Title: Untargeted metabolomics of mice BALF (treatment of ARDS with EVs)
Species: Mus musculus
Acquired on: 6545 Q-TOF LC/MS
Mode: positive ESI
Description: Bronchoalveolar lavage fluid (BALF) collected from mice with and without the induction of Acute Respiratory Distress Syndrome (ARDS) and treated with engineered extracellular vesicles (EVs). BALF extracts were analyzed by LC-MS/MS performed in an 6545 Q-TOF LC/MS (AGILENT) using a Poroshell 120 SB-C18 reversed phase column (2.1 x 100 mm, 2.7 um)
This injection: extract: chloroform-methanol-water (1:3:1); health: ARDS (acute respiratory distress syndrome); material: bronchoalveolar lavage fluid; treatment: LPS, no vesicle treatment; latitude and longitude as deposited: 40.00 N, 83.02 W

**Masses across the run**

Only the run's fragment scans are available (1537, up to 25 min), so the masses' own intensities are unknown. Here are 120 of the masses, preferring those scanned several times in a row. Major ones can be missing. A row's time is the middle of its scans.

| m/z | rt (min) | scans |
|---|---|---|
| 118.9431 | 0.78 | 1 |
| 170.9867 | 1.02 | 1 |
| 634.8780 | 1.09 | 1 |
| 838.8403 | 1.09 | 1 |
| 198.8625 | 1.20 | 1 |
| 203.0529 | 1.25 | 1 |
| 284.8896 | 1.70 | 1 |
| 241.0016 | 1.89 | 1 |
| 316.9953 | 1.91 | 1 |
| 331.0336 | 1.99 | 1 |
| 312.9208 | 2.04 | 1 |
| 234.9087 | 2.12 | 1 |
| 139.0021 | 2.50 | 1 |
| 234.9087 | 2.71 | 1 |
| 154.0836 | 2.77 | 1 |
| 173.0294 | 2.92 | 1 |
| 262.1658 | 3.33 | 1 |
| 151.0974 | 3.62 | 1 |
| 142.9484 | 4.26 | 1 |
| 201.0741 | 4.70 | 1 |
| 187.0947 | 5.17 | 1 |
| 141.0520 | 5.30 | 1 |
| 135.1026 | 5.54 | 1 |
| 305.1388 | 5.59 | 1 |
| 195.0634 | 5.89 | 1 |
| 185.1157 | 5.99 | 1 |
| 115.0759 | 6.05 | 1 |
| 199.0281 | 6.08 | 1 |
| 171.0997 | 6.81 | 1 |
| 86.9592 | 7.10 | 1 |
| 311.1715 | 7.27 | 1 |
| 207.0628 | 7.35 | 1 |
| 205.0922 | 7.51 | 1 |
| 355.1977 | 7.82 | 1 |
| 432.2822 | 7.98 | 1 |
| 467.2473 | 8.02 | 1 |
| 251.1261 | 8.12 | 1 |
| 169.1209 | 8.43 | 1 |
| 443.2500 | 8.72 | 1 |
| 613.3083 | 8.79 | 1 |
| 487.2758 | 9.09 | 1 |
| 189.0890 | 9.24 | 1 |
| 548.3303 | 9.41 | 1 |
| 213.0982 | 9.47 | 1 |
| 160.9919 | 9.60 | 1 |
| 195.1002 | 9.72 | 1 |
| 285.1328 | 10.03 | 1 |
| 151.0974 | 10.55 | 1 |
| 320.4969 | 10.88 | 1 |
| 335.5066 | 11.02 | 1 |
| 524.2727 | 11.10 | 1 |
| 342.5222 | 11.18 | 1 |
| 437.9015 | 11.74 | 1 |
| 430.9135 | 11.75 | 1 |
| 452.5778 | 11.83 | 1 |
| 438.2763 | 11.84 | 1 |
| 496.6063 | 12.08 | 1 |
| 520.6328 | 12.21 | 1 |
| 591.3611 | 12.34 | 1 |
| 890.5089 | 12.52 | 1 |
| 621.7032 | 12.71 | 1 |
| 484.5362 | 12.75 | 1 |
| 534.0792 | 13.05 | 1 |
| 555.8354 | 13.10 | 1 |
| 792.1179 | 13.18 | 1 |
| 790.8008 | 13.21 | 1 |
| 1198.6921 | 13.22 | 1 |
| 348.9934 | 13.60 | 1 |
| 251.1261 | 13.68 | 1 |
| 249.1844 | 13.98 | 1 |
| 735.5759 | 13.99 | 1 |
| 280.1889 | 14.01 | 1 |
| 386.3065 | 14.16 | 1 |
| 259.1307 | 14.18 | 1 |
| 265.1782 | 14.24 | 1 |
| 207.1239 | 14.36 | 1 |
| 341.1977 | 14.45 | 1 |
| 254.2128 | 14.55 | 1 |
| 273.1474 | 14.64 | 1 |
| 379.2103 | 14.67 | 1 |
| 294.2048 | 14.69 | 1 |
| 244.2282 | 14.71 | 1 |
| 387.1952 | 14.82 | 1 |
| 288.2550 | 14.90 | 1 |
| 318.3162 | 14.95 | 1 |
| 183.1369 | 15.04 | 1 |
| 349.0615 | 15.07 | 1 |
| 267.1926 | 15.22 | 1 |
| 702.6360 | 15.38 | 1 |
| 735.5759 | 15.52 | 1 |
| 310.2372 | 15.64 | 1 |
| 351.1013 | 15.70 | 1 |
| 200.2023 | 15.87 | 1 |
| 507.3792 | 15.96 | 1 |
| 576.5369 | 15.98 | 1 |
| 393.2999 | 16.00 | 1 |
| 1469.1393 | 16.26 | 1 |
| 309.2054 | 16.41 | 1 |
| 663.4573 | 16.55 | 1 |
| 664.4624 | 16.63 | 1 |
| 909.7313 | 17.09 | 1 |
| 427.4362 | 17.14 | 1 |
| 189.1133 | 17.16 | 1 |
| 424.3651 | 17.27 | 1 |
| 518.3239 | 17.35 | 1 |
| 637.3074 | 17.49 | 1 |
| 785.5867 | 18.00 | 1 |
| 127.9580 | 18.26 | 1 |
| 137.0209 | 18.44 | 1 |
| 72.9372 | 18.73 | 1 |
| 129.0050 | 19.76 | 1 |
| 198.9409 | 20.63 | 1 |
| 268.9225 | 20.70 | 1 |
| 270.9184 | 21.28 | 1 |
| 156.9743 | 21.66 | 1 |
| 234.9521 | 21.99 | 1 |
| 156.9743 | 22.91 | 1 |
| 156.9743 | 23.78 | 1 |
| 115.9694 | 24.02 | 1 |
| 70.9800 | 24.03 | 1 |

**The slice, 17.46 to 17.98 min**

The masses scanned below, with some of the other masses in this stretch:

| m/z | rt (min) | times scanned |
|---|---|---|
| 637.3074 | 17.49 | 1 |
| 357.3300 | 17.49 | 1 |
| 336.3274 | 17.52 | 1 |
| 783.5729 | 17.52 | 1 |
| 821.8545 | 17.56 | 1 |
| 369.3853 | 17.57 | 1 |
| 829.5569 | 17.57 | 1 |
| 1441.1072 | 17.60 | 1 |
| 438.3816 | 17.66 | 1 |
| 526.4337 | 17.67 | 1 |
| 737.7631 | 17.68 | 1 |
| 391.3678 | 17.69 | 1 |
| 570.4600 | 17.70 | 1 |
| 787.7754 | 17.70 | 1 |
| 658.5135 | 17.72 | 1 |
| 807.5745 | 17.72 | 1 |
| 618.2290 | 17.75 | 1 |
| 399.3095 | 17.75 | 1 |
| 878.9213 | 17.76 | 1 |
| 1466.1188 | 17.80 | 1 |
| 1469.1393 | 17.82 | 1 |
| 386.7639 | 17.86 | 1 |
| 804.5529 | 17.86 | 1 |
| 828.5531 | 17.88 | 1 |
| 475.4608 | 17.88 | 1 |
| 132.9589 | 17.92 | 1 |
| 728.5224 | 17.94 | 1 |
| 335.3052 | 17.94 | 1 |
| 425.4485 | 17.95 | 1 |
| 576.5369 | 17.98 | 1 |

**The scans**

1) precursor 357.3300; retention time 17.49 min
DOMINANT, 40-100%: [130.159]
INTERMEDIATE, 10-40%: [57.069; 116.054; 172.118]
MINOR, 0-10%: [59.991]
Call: Likely formula C21H44N2S ([M+H]+, ion C21H45N2S+). Confidence 0.96. Likely class: Thioureas.
Chance of each structure for C21H44N2S [M+H]+: 22% CCCCCCCCCCCCNC(=S)N(CCCC)CCCC (in silico) | 78% not listed
Peak formulas, by exact mass: 130.159: C8H20N+ | 116.054: C5H10NS+ | 59.991: CH2NS+

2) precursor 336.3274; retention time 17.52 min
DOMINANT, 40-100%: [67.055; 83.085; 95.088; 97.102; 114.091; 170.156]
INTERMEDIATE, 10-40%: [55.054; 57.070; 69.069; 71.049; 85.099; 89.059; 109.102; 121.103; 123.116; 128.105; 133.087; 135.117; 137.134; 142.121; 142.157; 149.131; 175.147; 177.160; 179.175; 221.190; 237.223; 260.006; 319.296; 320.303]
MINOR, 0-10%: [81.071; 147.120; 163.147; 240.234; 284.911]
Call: Tentatively the lipid FA 22:2 amide (C22H41NO, [M+H]+). Confidence 0.58.
Peak formulas, by exact mass: 240.234: C15H30NO+ loss of C7H12 | 237.223: C16H29O+ loss of C6H13N | 221.190: C15H25O+ loss of C7H17N | 163.147: C12H19+ loss of C10H23NO | 137.134: C10H17+ loss of C12H25NO | 135.117: C10H15+ | 114.091: C6H12NO+ | 109.102: C8H13+ | 97.102: C7H13+ | 83.085: C6H11+ | 71.049: C4H7O+ | 69.069: C5H9+ | 67.055: C5H7+ | 57.070: C4H9+ | 55.054: C4H7+

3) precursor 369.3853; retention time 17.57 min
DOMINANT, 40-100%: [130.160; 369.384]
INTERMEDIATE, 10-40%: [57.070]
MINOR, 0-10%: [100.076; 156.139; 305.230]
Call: Likely formula C23H48N2O ([M+H]+, ion C23H49N2O+). Confidence 0.88. Likely class: Organic carbonic acids and derivatives.
Chance of each structure for C23H48N2O [M+H]+: 14% CCCCCCCCCCCCCCNC(=O)N(CCCC)CCCC (in silico) | 86% not listed
Peak formulas, by exact mass: 369.384: C23H49N2O+ (precursor) | 156.139: C9H18NO+ | 130.160: C8H20N+ | 100.076: C5H10NO+ | 57.070: C4H9+

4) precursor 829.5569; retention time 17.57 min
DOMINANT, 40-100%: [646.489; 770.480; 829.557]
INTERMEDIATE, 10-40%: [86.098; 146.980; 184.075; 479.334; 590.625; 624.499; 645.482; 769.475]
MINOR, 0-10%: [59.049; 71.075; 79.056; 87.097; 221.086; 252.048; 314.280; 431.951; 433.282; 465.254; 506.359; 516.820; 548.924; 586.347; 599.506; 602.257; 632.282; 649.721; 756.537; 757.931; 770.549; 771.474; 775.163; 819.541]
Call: Tentative composition C46H80NNaO8P+. What was isolated is the M+1 isotope of that ion.

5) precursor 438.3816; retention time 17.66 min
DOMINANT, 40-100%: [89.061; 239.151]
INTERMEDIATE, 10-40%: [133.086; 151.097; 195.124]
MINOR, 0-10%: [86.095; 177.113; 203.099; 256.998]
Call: Likely formula C23H48O6 ([M+NH4]+, ion C23H52NO6+). Confidence 0.88. Likely class: Organooxygen compounds.
Chance of each structure for C23H48O6 [M+NH4]+: 13% 2-[2-[2-[2-(2-tridecoxyethoxy)ethoxy]ethoxy]ethoxy]ethanol, CCCCCCCCCCCCCOCCOCCOCCOCCOCCO | 8% CCCCCCCCCCCC(C)OCCOCCOCCOCCOCCO (in silico) | 3% CCCCCCCC(CCCCC)OCCOCCOCCOCCOCCO | 76% not listed
Peak formulas, by exact mass: 239.151: C10H23O6+ loss of C13H29N | 195.124: C8H19O5+ | 151.097: C6H15O4+

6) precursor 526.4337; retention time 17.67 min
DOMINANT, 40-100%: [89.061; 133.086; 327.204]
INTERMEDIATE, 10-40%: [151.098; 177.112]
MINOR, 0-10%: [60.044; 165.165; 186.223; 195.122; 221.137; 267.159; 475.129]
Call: Likely formula C27H56O8 ([M+NH4]+, ion C27H60NO8+). Confidence 0.97. Likely class: Organooxygen compounds.
Chance of each structure for C27H56O8 [M+NH4]+: 19% CCCCCCCCCCCCCOCCOCCOCCOCCOCCOCCOCCO | 10% CCCCCCCCCCCC(C)OCCOCCOCCOCCOCCOCCOCCO (in silico) | 71% not listed
Peak formulas, by exact mass: 327.204: C14H31O8+ loss of C13H29N | 267.159: C15H23O4+ | 195.122: C8H19O5+ | 165.165: C12H21+ | 151.098: C6H15O4+

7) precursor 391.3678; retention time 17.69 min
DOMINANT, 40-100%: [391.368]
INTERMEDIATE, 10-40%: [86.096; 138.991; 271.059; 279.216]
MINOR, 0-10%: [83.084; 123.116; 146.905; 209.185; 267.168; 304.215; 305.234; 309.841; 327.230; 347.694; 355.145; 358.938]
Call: Tentative composition C23H48N2NaO+. Another ion of the same compound would help confirm this.

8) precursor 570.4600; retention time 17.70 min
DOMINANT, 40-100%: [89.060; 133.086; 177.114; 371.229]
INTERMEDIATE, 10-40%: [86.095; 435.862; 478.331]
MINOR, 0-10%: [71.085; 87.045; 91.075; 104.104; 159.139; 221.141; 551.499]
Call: Likely formula C29H60O9 ([M+NH4]+, ion C29H64NO9+). Confidence 0.92. Likely class: Organooxygen compounds.
Chance of each structure for C29H60O9 [M+NH4]+: 26% CCCCCCCCCCCC(C)OCCOCCOCCOCCOCCOCCOCCOCCO | 14% CCCCCCCCCCCCCOCCOCCOCCOCCOCCOCCOCCOCCO | 4% CCCCCCCCCCC(CC)OCCOCCOCCOCCOCCOCCOCCOCCO (in silico) | 3% CCCCCCC(CCCCCC)OCCOCCOCCOCCOCCOCCOCCOCCO (in silico) | 53% not listed
Peak formulas, by exact mass: 371.229: C16H35O9+ loss of C13H29N | 177.114: C8H17O4+ | 159.139: C9H19O2+ | 133.086: C6H13O3+ | 91.075: C4H11O2+ | 89.060: C4H9O2+ | 87.045: C4H7O2+ | 71.085: C5H11+

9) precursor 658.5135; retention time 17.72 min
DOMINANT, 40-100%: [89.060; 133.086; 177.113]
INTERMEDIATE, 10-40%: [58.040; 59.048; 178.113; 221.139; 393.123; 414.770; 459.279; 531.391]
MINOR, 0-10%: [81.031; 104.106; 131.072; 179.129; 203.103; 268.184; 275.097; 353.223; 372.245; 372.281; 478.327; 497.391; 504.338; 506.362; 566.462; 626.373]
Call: Likely formula C33H68O11 ([M+NH4]+, ion C33H72NO11+). Confidence 0.74. Likely class: Organooxygen compounds.
Chance of each structure for C33H68O11 [M+NH4]+: 32% C13-Alcohol-10-ethoxylate, CCCCCCCCCCCCCOCCOCCOCCOCCOCCOCCOCCOCCOCCOCCO | 68% not listed
Peak formulas, by exact mass: 566.462: C30H64NO8+ loss of C3H8O3 | 459.279: C20H43O11+ loss of C13H29N | 275.097: C8H19O10+ | 221.139: C10H21O5+ | 179.129: C8H19O4+ | 177.113: C8H17O4+ | 133.086: C6H13O3+ | 89.060: C4H9O2+

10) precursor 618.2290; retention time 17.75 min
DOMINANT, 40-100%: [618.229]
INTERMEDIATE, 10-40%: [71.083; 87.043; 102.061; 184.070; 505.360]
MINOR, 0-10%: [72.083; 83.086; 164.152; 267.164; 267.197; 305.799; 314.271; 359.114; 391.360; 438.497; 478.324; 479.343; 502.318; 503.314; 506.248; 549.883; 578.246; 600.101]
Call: Not annotated.

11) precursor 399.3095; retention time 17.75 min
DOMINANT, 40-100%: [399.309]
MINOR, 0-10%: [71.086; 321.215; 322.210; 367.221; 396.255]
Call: The ion is C21H44NaO5+. Another ion of the same compound would help confirm this.

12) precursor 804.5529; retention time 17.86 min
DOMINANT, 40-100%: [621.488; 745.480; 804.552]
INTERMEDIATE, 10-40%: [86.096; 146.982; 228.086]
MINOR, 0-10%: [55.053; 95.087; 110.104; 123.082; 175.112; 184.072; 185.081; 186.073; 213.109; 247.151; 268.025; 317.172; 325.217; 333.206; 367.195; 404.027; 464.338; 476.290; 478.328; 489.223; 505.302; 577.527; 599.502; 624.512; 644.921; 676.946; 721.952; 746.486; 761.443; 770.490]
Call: Tentative composition C44H80NNaO8P+. Confidence 0.83. Likely class: Glycerophospholipids.
Peak formulas, by exact mass: 804.552: C44H80NNaO8P+ (precursor) | 746.486: C41H72NaO8P+• | 745.480: C41H71NaO8P+ loss of C3H9N | 213.109: C9H18NaO4+ | 186.073: C6H13NNaO4+ | 185.081: C9H13O4+ | 175.112: C12H15O+ | 146.982: C2H5NaO4P+ | 86.096: C5H12N+

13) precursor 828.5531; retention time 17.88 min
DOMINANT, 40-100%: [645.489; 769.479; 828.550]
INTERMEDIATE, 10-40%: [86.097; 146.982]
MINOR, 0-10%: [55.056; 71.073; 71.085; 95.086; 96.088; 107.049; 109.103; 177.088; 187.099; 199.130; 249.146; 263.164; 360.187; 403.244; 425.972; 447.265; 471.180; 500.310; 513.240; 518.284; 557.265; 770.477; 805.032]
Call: Likely formula C46H80NO8P ([M+Na]+, ion C46H80NNaO8P+). Confidence 0.82. Likely class: Glycerophospholipids.
Peak formulas, by exact mass: 828.550: C46H80NNaO8P+ (precursor) | 770.477: C42H70NNaO8P+ loss of C4H10 | 769.479: C43H71NaO8P+ loss of C3H9N | 557.265: C29H43NaO7P+ | 518.284: C23H46NNaO8P+ | 513.240: C27H39NaO6P+ | 500.310: C24H48NNaO6P+ | 249.146: C13H22NaO3+ | 199.130: C9H20NaO3+ | 177.088: C9H14NaO2+ | 146.982: C2H5NaO4P+ | 109.103: C8H13+ | 107.049: C7H7O+ | 95.086: C7H11+ | 86.097: C5H12N+ | 71.085: C5H11+

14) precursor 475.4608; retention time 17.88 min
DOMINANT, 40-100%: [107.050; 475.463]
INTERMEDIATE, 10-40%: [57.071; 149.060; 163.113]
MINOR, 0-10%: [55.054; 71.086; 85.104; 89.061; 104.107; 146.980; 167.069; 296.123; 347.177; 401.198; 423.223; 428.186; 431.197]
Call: Formula candidates: C31H59N2O+, score 0.10.

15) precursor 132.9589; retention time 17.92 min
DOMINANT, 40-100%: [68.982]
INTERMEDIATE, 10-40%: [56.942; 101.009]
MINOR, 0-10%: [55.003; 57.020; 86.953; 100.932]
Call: Likely inorganic or metal-containing ion. Confidence 0.80.

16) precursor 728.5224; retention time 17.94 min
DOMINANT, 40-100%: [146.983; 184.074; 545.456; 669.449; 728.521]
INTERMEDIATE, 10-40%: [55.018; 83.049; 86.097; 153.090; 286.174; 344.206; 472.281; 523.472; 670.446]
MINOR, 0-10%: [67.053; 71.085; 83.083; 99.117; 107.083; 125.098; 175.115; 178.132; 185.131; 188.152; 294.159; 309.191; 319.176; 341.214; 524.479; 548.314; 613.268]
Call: Tentative composition C38H76NNaO8P+. Confidence 0.86. Likely class: Glycerophospholipids.
Peak formulas, by exact mass: 728.521: C38H76NNaO8P+ (precursor) | 670.446: C34H66NNaO8P+ loss of C4H10 | 669.449: C35H67NaO8P+ loss of C3H9N | 472.281: C22H44NNaO6P+ | 341.214: C22H29O3+ | 153.090: C7H14NaO2+ | 146.983: C2H5NaO4P+ | 99.117: C7H15+ | 86.097: C5H12N+ | 83.049: C5H7O+ | 71.085: C5H11+ | 55.018: C3H3O+

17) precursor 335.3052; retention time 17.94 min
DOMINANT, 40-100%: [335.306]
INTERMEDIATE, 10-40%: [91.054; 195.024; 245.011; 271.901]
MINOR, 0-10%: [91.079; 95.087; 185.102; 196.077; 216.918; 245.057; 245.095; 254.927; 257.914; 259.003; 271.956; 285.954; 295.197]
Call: The ion is C19H40N2NaO+. Another ion of the same compound would help confirm this.

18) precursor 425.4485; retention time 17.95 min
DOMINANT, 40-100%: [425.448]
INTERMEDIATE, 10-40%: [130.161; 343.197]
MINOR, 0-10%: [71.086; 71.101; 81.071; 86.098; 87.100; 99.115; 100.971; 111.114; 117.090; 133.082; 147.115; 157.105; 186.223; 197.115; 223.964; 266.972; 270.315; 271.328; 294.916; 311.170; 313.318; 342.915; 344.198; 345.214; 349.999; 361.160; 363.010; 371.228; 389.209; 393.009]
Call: Tentative composition C27H57N2O+.

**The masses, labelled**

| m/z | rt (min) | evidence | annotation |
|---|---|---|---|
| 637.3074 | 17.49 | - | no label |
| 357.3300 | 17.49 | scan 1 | probably C21H44N2S [M+H]+ |
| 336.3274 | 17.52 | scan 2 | tentatively FA 22:2 amide, C22H41NO [M+H]+, usually a lab contaminant |
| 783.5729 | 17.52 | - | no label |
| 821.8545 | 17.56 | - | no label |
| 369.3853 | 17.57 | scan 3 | probably C23H48N2O [M+H]+ |
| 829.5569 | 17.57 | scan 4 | perhaps an isotope peak of C46H80NNaO8P+ |
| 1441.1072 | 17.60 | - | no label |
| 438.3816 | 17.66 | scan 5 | probably C23H48O6 [M+NH4]+ |
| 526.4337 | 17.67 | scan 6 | probably C27H56O8 [M+NH4]+ |
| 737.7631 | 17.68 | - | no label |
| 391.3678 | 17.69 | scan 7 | tentatively C23H48N2NaO+ |
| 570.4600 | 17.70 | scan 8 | probably C29H60O9 [M+NH4]+ |
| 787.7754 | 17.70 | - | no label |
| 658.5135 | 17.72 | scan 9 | probably C33H68O11 [M+NH4]+ |
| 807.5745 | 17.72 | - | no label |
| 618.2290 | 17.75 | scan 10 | no label |
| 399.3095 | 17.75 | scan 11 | probably C21H44NaO5+ |
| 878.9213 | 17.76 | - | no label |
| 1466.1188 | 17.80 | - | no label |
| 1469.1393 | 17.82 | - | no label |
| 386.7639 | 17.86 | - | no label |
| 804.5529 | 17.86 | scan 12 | tentatively C44H80NNaO8P+ |
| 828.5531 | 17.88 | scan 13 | probably C46H80NO8P [M+Na]+ |
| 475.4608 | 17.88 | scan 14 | no label |
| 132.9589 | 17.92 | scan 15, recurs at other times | probably an inorganic or metal-containing ion (perhaps background, or a peak's tail) |
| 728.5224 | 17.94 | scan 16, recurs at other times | tentatively C38H76NNaO8P+ (perhaps background, or a peak's tail) |
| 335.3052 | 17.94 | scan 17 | probably C19H40N2NaO+ |
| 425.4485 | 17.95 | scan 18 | tentatively C27H57N2O+ |
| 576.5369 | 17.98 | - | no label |